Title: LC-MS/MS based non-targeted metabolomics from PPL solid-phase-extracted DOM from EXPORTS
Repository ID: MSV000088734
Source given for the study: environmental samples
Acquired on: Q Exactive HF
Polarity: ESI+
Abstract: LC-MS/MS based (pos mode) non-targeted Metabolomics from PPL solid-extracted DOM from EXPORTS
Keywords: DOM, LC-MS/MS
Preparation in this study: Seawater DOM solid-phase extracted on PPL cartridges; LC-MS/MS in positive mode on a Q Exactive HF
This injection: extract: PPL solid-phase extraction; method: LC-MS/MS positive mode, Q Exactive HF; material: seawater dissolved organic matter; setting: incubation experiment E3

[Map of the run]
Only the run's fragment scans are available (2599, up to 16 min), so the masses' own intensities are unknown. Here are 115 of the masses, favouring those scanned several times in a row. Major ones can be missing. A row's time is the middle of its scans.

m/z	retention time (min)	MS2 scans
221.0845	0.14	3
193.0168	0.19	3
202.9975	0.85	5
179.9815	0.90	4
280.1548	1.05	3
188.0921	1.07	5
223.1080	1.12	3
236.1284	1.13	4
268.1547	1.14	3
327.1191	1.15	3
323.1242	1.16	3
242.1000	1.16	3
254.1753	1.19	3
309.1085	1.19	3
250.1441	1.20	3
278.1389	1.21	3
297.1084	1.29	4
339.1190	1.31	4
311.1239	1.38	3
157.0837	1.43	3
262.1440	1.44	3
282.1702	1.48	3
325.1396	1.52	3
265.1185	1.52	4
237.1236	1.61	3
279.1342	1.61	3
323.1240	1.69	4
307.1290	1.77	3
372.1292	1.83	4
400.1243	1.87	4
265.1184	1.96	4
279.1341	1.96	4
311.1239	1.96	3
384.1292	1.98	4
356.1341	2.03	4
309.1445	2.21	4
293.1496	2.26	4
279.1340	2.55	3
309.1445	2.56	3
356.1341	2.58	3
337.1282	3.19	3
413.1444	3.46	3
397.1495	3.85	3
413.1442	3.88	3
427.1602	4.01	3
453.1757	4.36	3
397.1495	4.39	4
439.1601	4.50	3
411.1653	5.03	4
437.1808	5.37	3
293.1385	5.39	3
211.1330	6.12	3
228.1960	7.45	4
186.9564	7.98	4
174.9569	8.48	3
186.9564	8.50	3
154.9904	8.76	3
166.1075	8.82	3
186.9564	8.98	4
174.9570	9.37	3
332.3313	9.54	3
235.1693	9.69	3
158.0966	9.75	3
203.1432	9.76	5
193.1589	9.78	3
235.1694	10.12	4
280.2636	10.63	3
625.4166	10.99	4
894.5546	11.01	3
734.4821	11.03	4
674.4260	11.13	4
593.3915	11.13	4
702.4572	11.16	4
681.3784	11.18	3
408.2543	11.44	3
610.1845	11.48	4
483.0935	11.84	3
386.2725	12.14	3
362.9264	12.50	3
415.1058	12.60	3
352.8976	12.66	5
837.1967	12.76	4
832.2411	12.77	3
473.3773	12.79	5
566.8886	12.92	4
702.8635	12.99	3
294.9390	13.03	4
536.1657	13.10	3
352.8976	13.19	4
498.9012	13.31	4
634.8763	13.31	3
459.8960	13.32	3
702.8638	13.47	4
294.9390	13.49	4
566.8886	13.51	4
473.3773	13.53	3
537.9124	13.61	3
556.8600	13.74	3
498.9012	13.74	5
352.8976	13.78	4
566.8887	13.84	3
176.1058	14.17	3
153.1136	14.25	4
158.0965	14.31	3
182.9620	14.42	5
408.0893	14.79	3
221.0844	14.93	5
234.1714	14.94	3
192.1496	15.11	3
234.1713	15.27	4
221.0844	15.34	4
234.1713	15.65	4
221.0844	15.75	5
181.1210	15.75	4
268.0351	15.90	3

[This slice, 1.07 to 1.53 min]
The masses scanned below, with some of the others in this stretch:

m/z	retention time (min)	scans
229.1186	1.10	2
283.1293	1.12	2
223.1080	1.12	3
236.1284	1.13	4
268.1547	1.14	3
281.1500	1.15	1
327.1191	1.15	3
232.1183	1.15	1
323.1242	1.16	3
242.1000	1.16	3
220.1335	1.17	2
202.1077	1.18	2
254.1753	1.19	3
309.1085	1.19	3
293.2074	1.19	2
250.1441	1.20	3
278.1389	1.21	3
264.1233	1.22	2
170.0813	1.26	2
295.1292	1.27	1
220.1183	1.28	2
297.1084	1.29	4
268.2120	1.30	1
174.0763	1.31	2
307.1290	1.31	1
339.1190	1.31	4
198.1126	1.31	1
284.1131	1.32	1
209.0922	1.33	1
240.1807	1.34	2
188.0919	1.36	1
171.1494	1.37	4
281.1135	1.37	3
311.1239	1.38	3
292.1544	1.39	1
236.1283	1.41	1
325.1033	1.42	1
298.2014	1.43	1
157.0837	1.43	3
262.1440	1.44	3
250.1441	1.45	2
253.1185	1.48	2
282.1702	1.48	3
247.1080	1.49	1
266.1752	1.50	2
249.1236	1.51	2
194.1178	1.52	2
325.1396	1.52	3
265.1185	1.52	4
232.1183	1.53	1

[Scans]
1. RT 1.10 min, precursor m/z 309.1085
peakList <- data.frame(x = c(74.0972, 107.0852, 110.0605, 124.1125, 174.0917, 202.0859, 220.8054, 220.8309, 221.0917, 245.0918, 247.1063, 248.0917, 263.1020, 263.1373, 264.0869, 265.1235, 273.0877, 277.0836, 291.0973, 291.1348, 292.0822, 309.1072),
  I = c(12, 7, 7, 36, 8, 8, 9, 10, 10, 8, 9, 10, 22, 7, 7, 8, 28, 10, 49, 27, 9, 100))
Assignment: Precursor loses NH3 to 292.0822, CH4O to 277.0836, 2 H2O to 273.0877, CH3NO to 264.0869. Small ions: 124.1125 C8H14N+, 110.0605 C6H8NO+, 74.0972 C4H12N+. No confident formula. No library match.

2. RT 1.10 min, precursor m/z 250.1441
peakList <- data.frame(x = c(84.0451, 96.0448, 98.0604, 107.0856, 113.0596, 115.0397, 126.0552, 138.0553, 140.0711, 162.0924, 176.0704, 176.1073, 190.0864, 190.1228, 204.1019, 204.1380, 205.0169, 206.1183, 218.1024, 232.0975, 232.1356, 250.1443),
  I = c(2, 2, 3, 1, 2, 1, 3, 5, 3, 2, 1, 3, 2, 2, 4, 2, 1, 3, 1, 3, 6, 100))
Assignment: The ion is C14H20NO3+. Confidence 0.95.
Peaks: 84.0451: C4H6NO+; 96.0448: C5H6NO+; 98.0604: C5H8NO+; 107.0856: C8H11+; 113.0596: C6H9O2+; 115.0397: C5H7O3+; 126.0552: C6H8NO2+; 138.0553: C7H8NO2+; 140.0711: C7H10NO2+; 162.0924: C10H12NO+ loss of C4H8O2; 176.0704: C10H10NO2+ loss of C4H10O; 176.1073: C11H14NO+ loss of C3H6O2; 190.0864: C11H12NO2+ loss of C3H8O; 190.1228: C12H16NO+ loss of C2H4O2; 204.1019: C12H14NO2+ loss of C2H6O; 204.1380: C13H18NO+ loss of CH2O2; 206.1183: C12H16NO2+ loss of C2H4O; 250.1443: C14H20NO3+ precursor

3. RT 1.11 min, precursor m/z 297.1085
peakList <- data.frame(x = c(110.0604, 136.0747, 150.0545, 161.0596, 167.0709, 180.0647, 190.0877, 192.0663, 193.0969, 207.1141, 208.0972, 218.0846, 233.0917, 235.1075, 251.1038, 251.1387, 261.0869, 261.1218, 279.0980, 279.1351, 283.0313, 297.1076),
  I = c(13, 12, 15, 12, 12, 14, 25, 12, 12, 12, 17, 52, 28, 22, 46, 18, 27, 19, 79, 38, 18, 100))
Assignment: C13H17N2O6+; most likely C13H16N2O6 as [M+H]+. No structure assigned. Confidence 0.76.
Peaks: 110.0604: C6H8NO+; 150.0545: C8H8NO2+; 161.0596: C10H9O2+; 167.0709: C9H11O3+; 190.0877: C11H12NO2+; 192.0663: C10H10NO3+; 193.0969: C10H13N2O2+; 207.1141: C11H15N2O2+ loss of C2H2O4; 208.0972: C11H14NO3+ loss of C2H3NO3; 235.1075: C12H15N2O3+ loss of CH2O3; 251.1038: C12H15N2O4+ loss of CH2O2; 261.0869: C13H13N2O4+ loss of 2 H2O; 279.0980: C13H15N2O5+ loss of H2O; 297.1076: C13H17N2O6+ precursor
Possible structures for C13H16N2O6 [M+H]+ (probability): O=C(O)CCCN=CC=C1C=C(C(=O)O)NC(C(=O)O)C1 (0.13); O=C(O)CCC(N=CC=C1C=C(C(=O)O)NCC1)C(=O)O (0.04); Cc1ncc(CO)c(C=NC(CCC(=O)O)C(=O)O)c1O (0.04); not listed (0.79)

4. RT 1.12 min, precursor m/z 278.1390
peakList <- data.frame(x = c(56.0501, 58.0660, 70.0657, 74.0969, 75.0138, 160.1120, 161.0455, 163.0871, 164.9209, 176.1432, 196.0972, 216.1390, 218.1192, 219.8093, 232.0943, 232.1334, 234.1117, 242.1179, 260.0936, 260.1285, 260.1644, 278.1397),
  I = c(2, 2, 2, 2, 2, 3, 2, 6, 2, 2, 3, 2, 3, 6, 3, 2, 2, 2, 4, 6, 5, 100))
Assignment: C15H20NO4+; most likely C15H19NO4 as [M+H]+. No structure assigned. Confidence 0.72.
Peaks: 56.0501: C3H6N+; 58.0660: C3H8N+; 70.0657: C4H8N+; 74.0969: C4H12N+; 160.1120: C11H14N+; 176.1432: C12H18N+; 196.0972: C10H14NO3+ loss of C5H6O; 216.1390: C14H18NO+ loss of CH2O3; 218.1192: C13H16NO2+ loss of C2H4O2; 232.1334: C14H18NO2+ loss of CH2O2; 242.1179: C15H16NO2+ loss of 2 H2O; 260.1285: C15H18NO3+ loss of H2O; 278.1397: C15H20NO4+ precursor
Possible structures for C15H19NO4 [M+H]+ (probability): CN1CCC2(C)CC1C(O)(O)c1ccc(C(=O)O)cc12 (0.09); 3'-Deaminofusarochromanone, CC1(C)CC(=O)c2c(ccc(C(=O)CCCO)c2N)O1 (0.03); not listed (0.88)

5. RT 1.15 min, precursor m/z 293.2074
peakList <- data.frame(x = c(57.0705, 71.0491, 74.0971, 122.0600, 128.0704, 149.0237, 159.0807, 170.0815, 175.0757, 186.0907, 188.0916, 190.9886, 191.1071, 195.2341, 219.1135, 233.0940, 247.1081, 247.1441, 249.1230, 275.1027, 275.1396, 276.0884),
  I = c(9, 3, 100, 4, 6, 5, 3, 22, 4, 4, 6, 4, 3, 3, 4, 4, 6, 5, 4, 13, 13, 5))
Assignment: Small ions: 74.0971 C4H12N+, 57.0705 C4H9+. Ranked ion formulas (unconfirmed): C13H29N2O5+, score 0.17. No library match.

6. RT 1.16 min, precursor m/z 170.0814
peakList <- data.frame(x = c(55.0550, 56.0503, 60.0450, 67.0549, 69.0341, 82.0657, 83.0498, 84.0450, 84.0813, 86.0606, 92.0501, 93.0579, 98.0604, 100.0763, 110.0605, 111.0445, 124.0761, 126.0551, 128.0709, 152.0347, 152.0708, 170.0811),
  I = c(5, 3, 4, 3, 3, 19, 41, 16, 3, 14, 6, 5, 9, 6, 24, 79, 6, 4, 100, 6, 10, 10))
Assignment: The ion is C8H12NO3+. May be an in-source fragment. Confidence 1.00.
Peaks: 55.0550: C4H7+; 60.0450: C2H6NO+; 82.0657: C5H8N+ loss of C3H4O3; 83.0498: C5H7O+ loss of C3H5NO2; 84.0450: C4H6NO+ loss of C4H6O2; 86.0606: C4H8NO+ loss of C4H4O2; 92.0501: C6H6N+ loss of C2H6O3; 98.0604: C5H8NO+ loss of C3H4O2; 100.0763: C5H10NO+ loss of C3H2O2; 110.0605: C6H8NO+ loss of C2H4O2; 111.0445: C6H7O2+ loss of C2H5NO; 124.0761: C7H10NO+ loss of CH2O2; 128.0709: C6H10NO2+ loss of C2H2O; 152.0708: C8H10NO2+ loss of H2O; 170.0811: C8H12NO3+ precursor

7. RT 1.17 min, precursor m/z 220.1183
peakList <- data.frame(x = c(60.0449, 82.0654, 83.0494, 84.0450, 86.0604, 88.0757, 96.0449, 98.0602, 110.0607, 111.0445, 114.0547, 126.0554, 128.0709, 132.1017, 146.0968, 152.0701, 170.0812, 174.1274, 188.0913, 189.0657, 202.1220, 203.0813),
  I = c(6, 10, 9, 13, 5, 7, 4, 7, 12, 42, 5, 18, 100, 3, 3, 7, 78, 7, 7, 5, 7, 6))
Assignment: C9H18NO5+; most likely C9H17NO5 as [M+H]+. No structure assigned. Confidence 0.96. Likely class: Organooxygen compounds.
Peaks: 60.0449: C2H6NO+; 82.0654: C5H8N+; 83.0494: C5H7O+; 84.0450: C4H6NO+; 86.0604: C4H8NO+; 88.0757: C4H10NO+; 96.0449: C5H6NO+; 98.0602: C5H8NO+; 110.0607: C6H8NO+; 111.0445: C6H7O2+; 114.0547: C5H8NO2+; 126.0554: C6H8NO2+; 128.0709: C6H10NO2+ loss of C3H8O3; 152.0701: C8H10NO2+; 170.0812: C8H12NO3+

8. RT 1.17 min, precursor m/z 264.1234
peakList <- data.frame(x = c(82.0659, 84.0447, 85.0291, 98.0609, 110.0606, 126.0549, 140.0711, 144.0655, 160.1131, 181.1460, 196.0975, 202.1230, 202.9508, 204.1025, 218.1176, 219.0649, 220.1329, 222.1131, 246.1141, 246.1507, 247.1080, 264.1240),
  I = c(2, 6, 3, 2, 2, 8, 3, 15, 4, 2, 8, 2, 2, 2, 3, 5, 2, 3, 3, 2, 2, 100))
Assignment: C14H18NO4+; most likely C14H17NO4 as [M+H]+. No structure assigned. Confidence 0.72.
Peaks: 82.0659: C5H8N+; 84.0447: C4H6NO+; 85.0291: C4H5O2+; 98.0609: C5H8NO+; 110.0606: C6H8NO+; 126.0549: C6H8NO2+; 140.0711: C7H10NO2+; 144.0655: C6H10NO3+; 160.1131: C11H14N+; 196.0975: C10H14NO3+ loss of C4H4O; 202.1230: C13H16NO+ loss of CH2O3; 204.1025: C12H14NO2+ loss of C2H4O2; 218.1176: C13H16NO2+ loss of CH2O2; 222.1131: C12H16NO3+ loss of C2H2O; 246.1141: C14H16NO3+ loss of H2O; 264.1240: C14H18NO4+ precursor

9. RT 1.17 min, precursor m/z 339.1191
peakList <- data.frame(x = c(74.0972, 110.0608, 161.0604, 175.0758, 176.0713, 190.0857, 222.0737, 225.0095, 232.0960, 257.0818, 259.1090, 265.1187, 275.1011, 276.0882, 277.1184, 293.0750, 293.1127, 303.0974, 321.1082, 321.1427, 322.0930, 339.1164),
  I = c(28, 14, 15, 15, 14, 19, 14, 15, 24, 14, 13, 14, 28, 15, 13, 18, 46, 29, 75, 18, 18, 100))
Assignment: Precursor loses NH3 to 322.0930, C2H2O3 to 265.1187. Small ions: 110.0608 C6H8NO+, 74.0972 C4H12N+. No confident formula. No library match.

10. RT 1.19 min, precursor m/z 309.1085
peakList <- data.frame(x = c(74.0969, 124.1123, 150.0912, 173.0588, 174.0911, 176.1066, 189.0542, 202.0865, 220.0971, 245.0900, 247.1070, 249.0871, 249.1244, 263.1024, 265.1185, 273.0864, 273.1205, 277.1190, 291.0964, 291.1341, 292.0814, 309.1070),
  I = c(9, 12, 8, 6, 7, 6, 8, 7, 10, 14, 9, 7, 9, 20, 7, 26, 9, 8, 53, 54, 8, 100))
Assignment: Precursor loses CO2 to 265.1185, C2H4O2 to 249.0871. Small ions: 124.1123 C8H14N+, 74.0969 C4H12N+. No confident formula. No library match.

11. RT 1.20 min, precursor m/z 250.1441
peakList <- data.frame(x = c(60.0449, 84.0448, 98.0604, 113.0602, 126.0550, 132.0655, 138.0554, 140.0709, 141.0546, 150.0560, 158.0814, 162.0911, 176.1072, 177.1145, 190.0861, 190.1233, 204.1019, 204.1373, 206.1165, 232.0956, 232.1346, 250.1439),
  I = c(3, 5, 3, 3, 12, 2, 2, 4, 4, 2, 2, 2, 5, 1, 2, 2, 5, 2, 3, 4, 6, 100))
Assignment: The ion is C14H20NO3+. Confidence 0.95.
Peaks: 60.0449: C2H6NO+; 84.0448: C4H6NO+; 98.0604: C5H8NO+; 113.0602: C6H9O2+; 126.0550: C6H8NO2+; 132.0655: C5H10NO3+; 138.0554: C7H8NO2+; 140.0709: C7H10NO2+; 141.0546: C7H9O3+; 150.0560: C8H8NO2+; 158.0814: C7H12NO3+ loss of C7H8; 162.0911: C10H12NO+ loss of C4H8O2; 176.1072: C11H14NO+ loss of C3H6O2; 190.0861: C11H12NO2+ loss of C3H8O; 190.1233: C12H16NO+ loss of C2H4O2; 204.1019: C12H14NO2+ loss of C2H6O; 232.1346: C14H18NO2+ loss of H2O; 250.1439: C14H20NO3+ precursor

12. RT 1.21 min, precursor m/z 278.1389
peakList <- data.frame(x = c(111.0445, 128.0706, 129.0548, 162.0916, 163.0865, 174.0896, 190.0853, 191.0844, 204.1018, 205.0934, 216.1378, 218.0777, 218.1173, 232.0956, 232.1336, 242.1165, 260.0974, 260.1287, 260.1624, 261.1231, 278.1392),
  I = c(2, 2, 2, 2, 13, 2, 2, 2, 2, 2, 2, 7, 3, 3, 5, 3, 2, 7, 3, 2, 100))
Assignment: The ion is C15H20NO4+. This scan alone may not settle the call.

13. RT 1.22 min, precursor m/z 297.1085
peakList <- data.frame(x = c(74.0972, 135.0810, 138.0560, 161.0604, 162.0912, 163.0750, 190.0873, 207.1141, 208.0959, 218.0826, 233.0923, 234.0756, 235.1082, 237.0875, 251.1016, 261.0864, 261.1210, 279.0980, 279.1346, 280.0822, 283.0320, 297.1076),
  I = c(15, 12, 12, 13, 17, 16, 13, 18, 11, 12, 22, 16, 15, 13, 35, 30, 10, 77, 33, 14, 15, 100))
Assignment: C13H17N2O6+; most likely C13H16N2O6 as [M+H]+. No structure assigned. Confidence 0.76.
Peaks: 74.0972: C4H12N+; 135.0810: C9H11O+; 138.0560: C7H8NO2+; 161.0604: C10H9O2+; 162.0912: C10H12NO+; 163.0750: C10H11O2+; 190.0873: C11H12NO2+; 207.1141: C11H15N2O2+ loss of C2H2O4; 218.0826: C12H12NO3+ loss of CH5NO3; 233.0923: C12H13N2O3+ loss of CH2O2 + H2O; 235.1082: C12H15N2O3+ loss of CH2O3; 237.0875: C11H13N2O4+ loss of C2H4O2; 279.0980: C13H15N2O5+ loss of H2O; 280.0822: C13H14NO6+ loss of NH3; 297.1076: C13H17N2O6+ precursor
Possible structures for C13H16N2O6 [M+H]+ (probability): O=C(O)CCCN=CC=C1C=C(C(=O)O)NC(C(=O)O)C1 (0.13); O=C(O)CCC(N=CC=C1C=C(C(=O)O)NCC1)C(=O)O (0.04); Cc1ncc(CO)c(C=NC(CCC(=O)O)C(=O)O)c1O (0.04); not listed (0.79)

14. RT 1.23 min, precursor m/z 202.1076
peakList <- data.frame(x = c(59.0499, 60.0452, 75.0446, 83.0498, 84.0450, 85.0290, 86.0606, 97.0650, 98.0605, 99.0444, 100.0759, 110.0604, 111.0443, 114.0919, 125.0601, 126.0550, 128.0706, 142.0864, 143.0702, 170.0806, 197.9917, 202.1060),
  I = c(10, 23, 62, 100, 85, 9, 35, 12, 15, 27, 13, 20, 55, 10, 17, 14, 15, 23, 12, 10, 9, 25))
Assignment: The ion is C9H16NO4+. Confidence 1.00.
Peaks: 59.0499: C3H7O+; 60.0452: C2H6NO+; 75.0446: C3H7O2+; 83.0498: C5H7O+; 84.0450: C4H6NO+; 85.0290: C4H5O2+; 86.0606: C4H8NO+; 97.0650: C6H9O+; 98.0605: C5H8NO+; 99.0444: C5H7O2+; 100.0759: C5H10NO+; 110.0604: C6H8NO+ loss of C3H8O3; 111.0443: C6H7O2+ loss of C3H9NO2; 114.0919: C6H12NO+ loss of C3H4O3; 125.0601: C7H9O2+ loss of C2H7NO2; 126.0550: C6H8NO2+ loss of C3H8O2; 128.0706: C6H10NO2+ loss of C3H6O2; 142.0864: C7H12NO2+ loss of C2H4O2; 143.0702: C7H11O3+ loss of C2H5NO; 202.1060: C9H16NO4+ precursor

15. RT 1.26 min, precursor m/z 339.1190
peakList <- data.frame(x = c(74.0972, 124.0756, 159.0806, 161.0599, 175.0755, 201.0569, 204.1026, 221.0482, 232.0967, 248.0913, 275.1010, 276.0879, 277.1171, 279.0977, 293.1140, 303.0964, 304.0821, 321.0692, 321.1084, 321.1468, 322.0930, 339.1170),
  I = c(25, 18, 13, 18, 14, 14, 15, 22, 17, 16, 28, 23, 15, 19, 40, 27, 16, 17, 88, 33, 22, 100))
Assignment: Precursor loses NH3 to 322.0930, H2O to 321.1084, CH2O2 to 293.1140, C2H4O2 to 279.0977. Small ions: 159.0806 C11H11O+, 74.0972 C4H12N+. No confident formula. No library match.

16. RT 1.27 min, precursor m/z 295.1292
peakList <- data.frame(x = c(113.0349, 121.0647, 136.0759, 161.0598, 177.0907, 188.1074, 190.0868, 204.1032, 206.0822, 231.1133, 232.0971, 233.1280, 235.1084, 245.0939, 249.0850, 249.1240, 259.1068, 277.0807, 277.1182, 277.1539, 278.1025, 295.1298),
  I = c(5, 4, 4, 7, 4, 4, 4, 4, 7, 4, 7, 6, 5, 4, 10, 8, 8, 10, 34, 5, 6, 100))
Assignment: C14H19N2O5+; most likely C14H18N2O5 as [M+H]+. No structure assigned. Confidence 0.72.
Peaks: 113.0349: C4H5N2O2+; 121.0647: C8H9O+; 136.0759: C8H10NO+; 161.0598: C10H9O2+; 177.0907: C11H13O2+; 188.1074: C12H14NO+; 190.0868: C11H12NO2+; 204.1032: C12H14NO2+ loss of C2H5NO3; 206.0822: C11H12NO3+ loss of C3H7NO2; 231.1133: C13H15N2O2+ loss of CH2O2 + H2O; 232.0971: C13H14NO3+ loss of CH5NO2; 235.1084: C12H15N2O3+ loss of C2H4O2; 249.1240: C13H17N2O3+ loss of CH2O2; 277.1182: C14H17N2O4+ loss of H2O; 278.1025: C14H16NO5+ loss of NH3; 295.1298: C14H19N2O5+ precursor
Possible structures for C14H18N2O5 [M+H]+ (probability): NC(=O)CCC(NC(Cc1ccccc1)C(=O)O)C(=O)O (0.20); Aspartame, COC(=O)C(Cc1ccccc1)NC(=O)C(N)CC(=O)O (0.03); not listed (0.77)

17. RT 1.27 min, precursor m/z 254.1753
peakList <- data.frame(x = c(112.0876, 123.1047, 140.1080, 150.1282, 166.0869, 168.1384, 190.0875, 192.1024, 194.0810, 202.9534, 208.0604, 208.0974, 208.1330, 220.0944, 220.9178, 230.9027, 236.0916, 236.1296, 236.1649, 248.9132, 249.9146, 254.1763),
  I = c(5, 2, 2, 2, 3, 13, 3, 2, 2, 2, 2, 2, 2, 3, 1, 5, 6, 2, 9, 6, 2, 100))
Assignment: Best ion formula, uncertain: C14H24NO3+. This ion alone may not settle the call.

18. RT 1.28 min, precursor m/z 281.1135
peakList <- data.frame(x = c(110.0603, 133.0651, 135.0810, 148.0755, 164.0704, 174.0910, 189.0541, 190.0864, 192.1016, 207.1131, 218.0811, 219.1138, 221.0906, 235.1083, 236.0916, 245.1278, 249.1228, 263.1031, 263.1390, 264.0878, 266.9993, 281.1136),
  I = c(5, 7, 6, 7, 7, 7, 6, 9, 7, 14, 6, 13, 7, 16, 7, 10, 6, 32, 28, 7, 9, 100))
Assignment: The ion is C13H17N2O5+. Confidence 0.97.
Peaks: 110.0603: C6H8NO+; 133.0651: C9H9O+; 135.0810: C9H11O+; 148.0755: C9H10NO+; 164.0704: C9H10NO2+; 174.0910: C11H12NO+; 190.0864: C11H12NO2+ loss of C2H5NO3; 192.1016: C11H14NO2+ loss of C2H3NO3; 207.1131: C11H15N2O2+ loss of C2H2O3; 218.0811: C12H12NO3+ loss of CH5NO2; 219.1138: C12H15N2O2+ loss of CH2O3; 235.1083: C12H15N2O3+ loss of CH2O2; 236.0916: C12H14NO4+ loss of CH3NO; 263.1031: C13H15N2O4+ loss of H2O; 264.0878: C13H14NO5+ loss of NH3; 281.1136: C13H17N2O5+ precursor

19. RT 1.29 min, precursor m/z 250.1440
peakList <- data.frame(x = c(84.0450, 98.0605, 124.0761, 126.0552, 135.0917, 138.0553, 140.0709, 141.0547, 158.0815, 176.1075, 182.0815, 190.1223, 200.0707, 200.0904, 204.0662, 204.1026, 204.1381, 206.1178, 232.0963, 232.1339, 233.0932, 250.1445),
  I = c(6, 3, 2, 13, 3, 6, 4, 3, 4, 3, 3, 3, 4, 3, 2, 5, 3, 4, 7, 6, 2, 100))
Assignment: The ion is C14H20NO3+. Confidence 0.97.
Peaks: 84.0450: C4H6NO+; 98.0605: C5H8NO+; 124.0761: C7H10NO+; 126.0552: C6H8NO2+; 138.0553: C7H8NO2+; 140.0709: C7H10NO2+; 141.0547: C7H9O3+; 158.0815: C7H12NO3+ loss of C7H8; 176.1075: C11H14NO+ loss of C3H6O2; 182.0815: C9H12NO3+ loss of C5H8; 190.1223: C12H16NO+ loss of C2H4O2; 204.1026: C12H14NO2+ loss of C2H6O; 204.1381: C13H18NO+ loss of CH2O2; 206.1178: C12H16NO2+ loss of C2H4O; 232.1339: C14H18NO2+ loss of H2O; 250.1445: C14H20NO3+ precursor

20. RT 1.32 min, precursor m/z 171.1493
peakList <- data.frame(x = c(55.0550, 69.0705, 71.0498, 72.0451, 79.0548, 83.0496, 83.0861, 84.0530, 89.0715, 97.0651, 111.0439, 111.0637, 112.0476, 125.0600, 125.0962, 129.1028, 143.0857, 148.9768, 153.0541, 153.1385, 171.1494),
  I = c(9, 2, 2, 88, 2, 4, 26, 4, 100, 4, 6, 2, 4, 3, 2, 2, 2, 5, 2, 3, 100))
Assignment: C9H19N2O+; most likely C9H18N2O as [M+H]+. No structure assigned. Confidence 0.89.
Peaks: 55.0550: C4H7+; 72.0451: C3H6NO+ loss of C6H13N; 83.0496: C5H7O+ loss of C4H12N2; 83.0861: C6H11+ loss of C3H8N2O; 89.0715: C3H9N2O+ loss of C6H10; 171.1494: C9H19N2O+ precursor
Possible structures for C9H18N2O [M+H]+ (probability): 3-Cyclohexyl-1,1-dimethylurea, CN(C)C(=O)NC1CCCCC1 (0.14); not listed (0.86)

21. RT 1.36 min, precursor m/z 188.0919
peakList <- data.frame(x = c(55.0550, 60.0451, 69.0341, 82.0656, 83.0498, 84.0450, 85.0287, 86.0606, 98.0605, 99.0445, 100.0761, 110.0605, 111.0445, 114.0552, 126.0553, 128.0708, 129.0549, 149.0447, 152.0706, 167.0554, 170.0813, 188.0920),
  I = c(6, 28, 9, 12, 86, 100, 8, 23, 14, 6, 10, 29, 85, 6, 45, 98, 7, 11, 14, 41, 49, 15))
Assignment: The ion is C8H14NO4+. Confidence 1.00. Likely class: Organooxygen compounds.
Peaks: 55.0550: C4H7+; 60.0451: C2H6NO+; 69.0341: C4H5O+; 82.0656: C5H8N+; 83.0498: C5H7O+; 84.0450: C4H6NO+; 85.0287: C4H5O2+; 86.0606: C4H8NO+; 98.0605: C5H8NO+ loss of C3H6O3; 99.0445: C5H7O2+ loss of C3H7NO2; 100.0761: C5H10NO+ loss of C3H4O3; 110.0605: C6H8NO+ loss of C2H6O3; 111.0445: C6H7O2+ loss of C2H7NO2; 114.0552: C5H8NO2+ loss of C3H6O2; 126.0553: C6H8NO2+ loss of C2H6O2; 128.0708: C6H10NO2+ loss of C2H4O2; 129.0549: C6H9O3+ loss of C2H5NO; 152.0706: C8H10NO2+ loss of 2 H2O; 170.0813: C8H12NO3+ loss of H2O; 188.0920: C8H14NO4+ precursor

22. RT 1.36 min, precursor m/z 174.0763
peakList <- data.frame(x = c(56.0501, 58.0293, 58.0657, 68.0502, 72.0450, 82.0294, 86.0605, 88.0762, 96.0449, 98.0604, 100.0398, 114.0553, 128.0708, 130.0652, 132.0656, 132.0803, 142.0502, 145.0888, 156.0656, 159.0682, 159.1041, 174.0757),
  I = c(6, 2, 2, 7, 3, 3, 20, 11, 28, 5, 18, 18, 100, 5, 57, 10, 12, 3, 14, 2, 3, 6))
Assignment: C7H12NO4+; most likely C7H11NO4 as [M+H]+. No structure assigned. Confidence 0.99.
Peaks: 56.0501: C3H6N+; 68.0502: C4H6N+; 86.0605: C4H8NO+ loss of C3H4O3; 88.0762: C4H10NO+ loss of C3H2O3; 96.0449: C5H6NO+ loss of C2H6O3; 98.0604: C5H8NO+ loss of C2H4O3; 100.0398: C4H6NO2+ loss of C3H6O2; 114.0553: C5H8NO2+ loss of C2H4O2; 128.0708: C6H10NO2+ loss of CH2O2; 132.0656: C5H10NO3+ loss of C2H2O; 142.0502: C6H8NO3+ loss of CH4O; 156.0656: C7H10NO3+ loss of H2O; 174.0757: C7H12NO4+ precursor

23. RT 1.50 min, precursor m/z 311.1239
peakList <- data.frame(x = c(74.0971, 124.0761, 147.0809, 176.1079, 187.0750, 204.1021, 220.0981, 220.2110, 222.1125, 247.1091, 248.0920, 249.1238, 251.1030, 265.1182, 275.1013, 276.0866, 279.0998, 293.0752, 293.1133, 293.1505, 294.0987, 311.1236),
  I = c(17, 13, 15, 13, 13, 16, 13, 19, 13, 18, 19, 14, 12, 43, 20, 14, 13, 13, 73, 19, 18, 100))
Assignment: The ion is C14H19N2O6+. Confidence 0.94.
Peaks: 74.0971: C4H12N+; 124.0761: C7H10NO+; 147.0809: C10H11O+; 176.1079: C11H14NO+; 204.1021: C12H14NO2+; 220.0981: C12H14NO3+ loss of C2H5NO3; 222.1125: C12H16NO3+ loss of C2H3NO3; 247.1091: C13H15N2O3+ loss of CH2O2 + H2O; 248.0920: C13H14NO4+ loss of CH5NO2; 249.1238: C13H17N2O3+ loss of CH2O3; 251.1030: C12H15N2O4+ loss of C2H4O2; 265.1182: C13H17N2O4+ loss of CH2O2; 276.0866: C14H14NO5+ loss of H2O + NH3; 293.1133: C14H17N2O5+ loss of H2O; 294.0987: C14H16NO6+ loss of NH3; 311.1236: C14H19N2O6+ precursor

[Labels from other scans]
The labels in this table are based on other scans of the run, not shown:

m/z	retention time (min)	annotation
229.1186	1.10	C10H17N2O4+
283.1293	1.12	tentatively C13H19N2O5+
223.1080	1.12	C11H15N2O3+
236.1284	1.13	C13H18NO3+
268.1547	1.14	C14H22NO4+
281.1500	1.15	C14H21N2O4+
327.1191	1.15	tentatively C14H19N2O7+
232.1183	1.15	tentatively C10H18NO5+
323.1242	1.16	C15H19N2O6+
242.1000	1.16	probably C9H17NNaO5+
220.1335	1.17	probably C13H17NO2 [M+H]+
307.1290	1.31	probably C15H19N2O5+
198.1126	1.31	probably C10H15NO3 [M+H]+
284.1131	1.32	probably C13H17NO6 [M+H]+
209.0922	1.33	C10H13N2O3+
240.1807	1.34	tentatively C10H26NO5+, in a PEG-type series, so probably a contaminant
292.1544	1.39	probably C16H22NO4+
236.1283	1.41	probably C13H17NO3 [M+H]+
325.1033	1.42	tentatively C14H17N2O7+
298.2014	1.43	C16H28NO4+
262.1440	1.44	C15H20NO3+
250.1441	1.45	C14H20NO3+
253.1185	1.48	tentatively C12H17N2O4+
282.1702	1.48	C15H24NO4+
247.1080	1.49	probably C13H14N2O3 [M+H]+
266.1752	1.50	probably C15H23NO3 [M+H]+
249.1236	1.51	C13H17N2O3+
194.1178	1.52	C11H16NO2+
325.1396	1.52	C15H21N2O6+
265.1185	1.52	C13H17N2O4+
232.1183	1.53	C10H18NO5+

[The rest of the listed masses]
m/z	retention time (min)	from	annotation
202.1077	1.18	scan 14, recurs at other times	C9H16NO4+ (perhaps background, or a peak's tail)
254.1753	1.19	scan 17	tentatively C14H24NO3+
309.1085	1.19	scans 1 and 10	unlabelled
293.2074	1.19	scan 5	unlabelled
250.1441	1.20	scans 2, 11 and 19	C14H20NO3+
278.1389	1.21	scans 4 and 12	probably C15H19NO4 [M+H]+
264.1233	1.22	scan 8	probably C14H17NO4 [M+H]+
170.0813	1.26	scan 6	C8H12NO3+
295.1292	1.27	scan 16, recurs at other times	probably C14H18N2O5 [M+H]+ (perhaps background, or a peak's tail)
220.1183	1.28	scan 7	probably C9H17NO5 [M+H]+
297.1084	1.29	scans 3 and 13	probably C13H16N2O6 [M+H]+
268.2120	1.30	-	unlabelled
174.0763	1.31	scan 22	probably C7H11NO4 [M+H]+
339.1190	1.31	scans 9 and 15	unlabelled
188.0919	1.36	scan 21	C8H14NO4+
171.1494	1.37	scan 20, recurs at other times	probably C9H18N2O [M+H]+ (perhaps background, or a peak's tail)
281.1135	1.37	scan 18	C13H17N2O5+
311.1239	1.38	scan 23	C14H19N2O6+
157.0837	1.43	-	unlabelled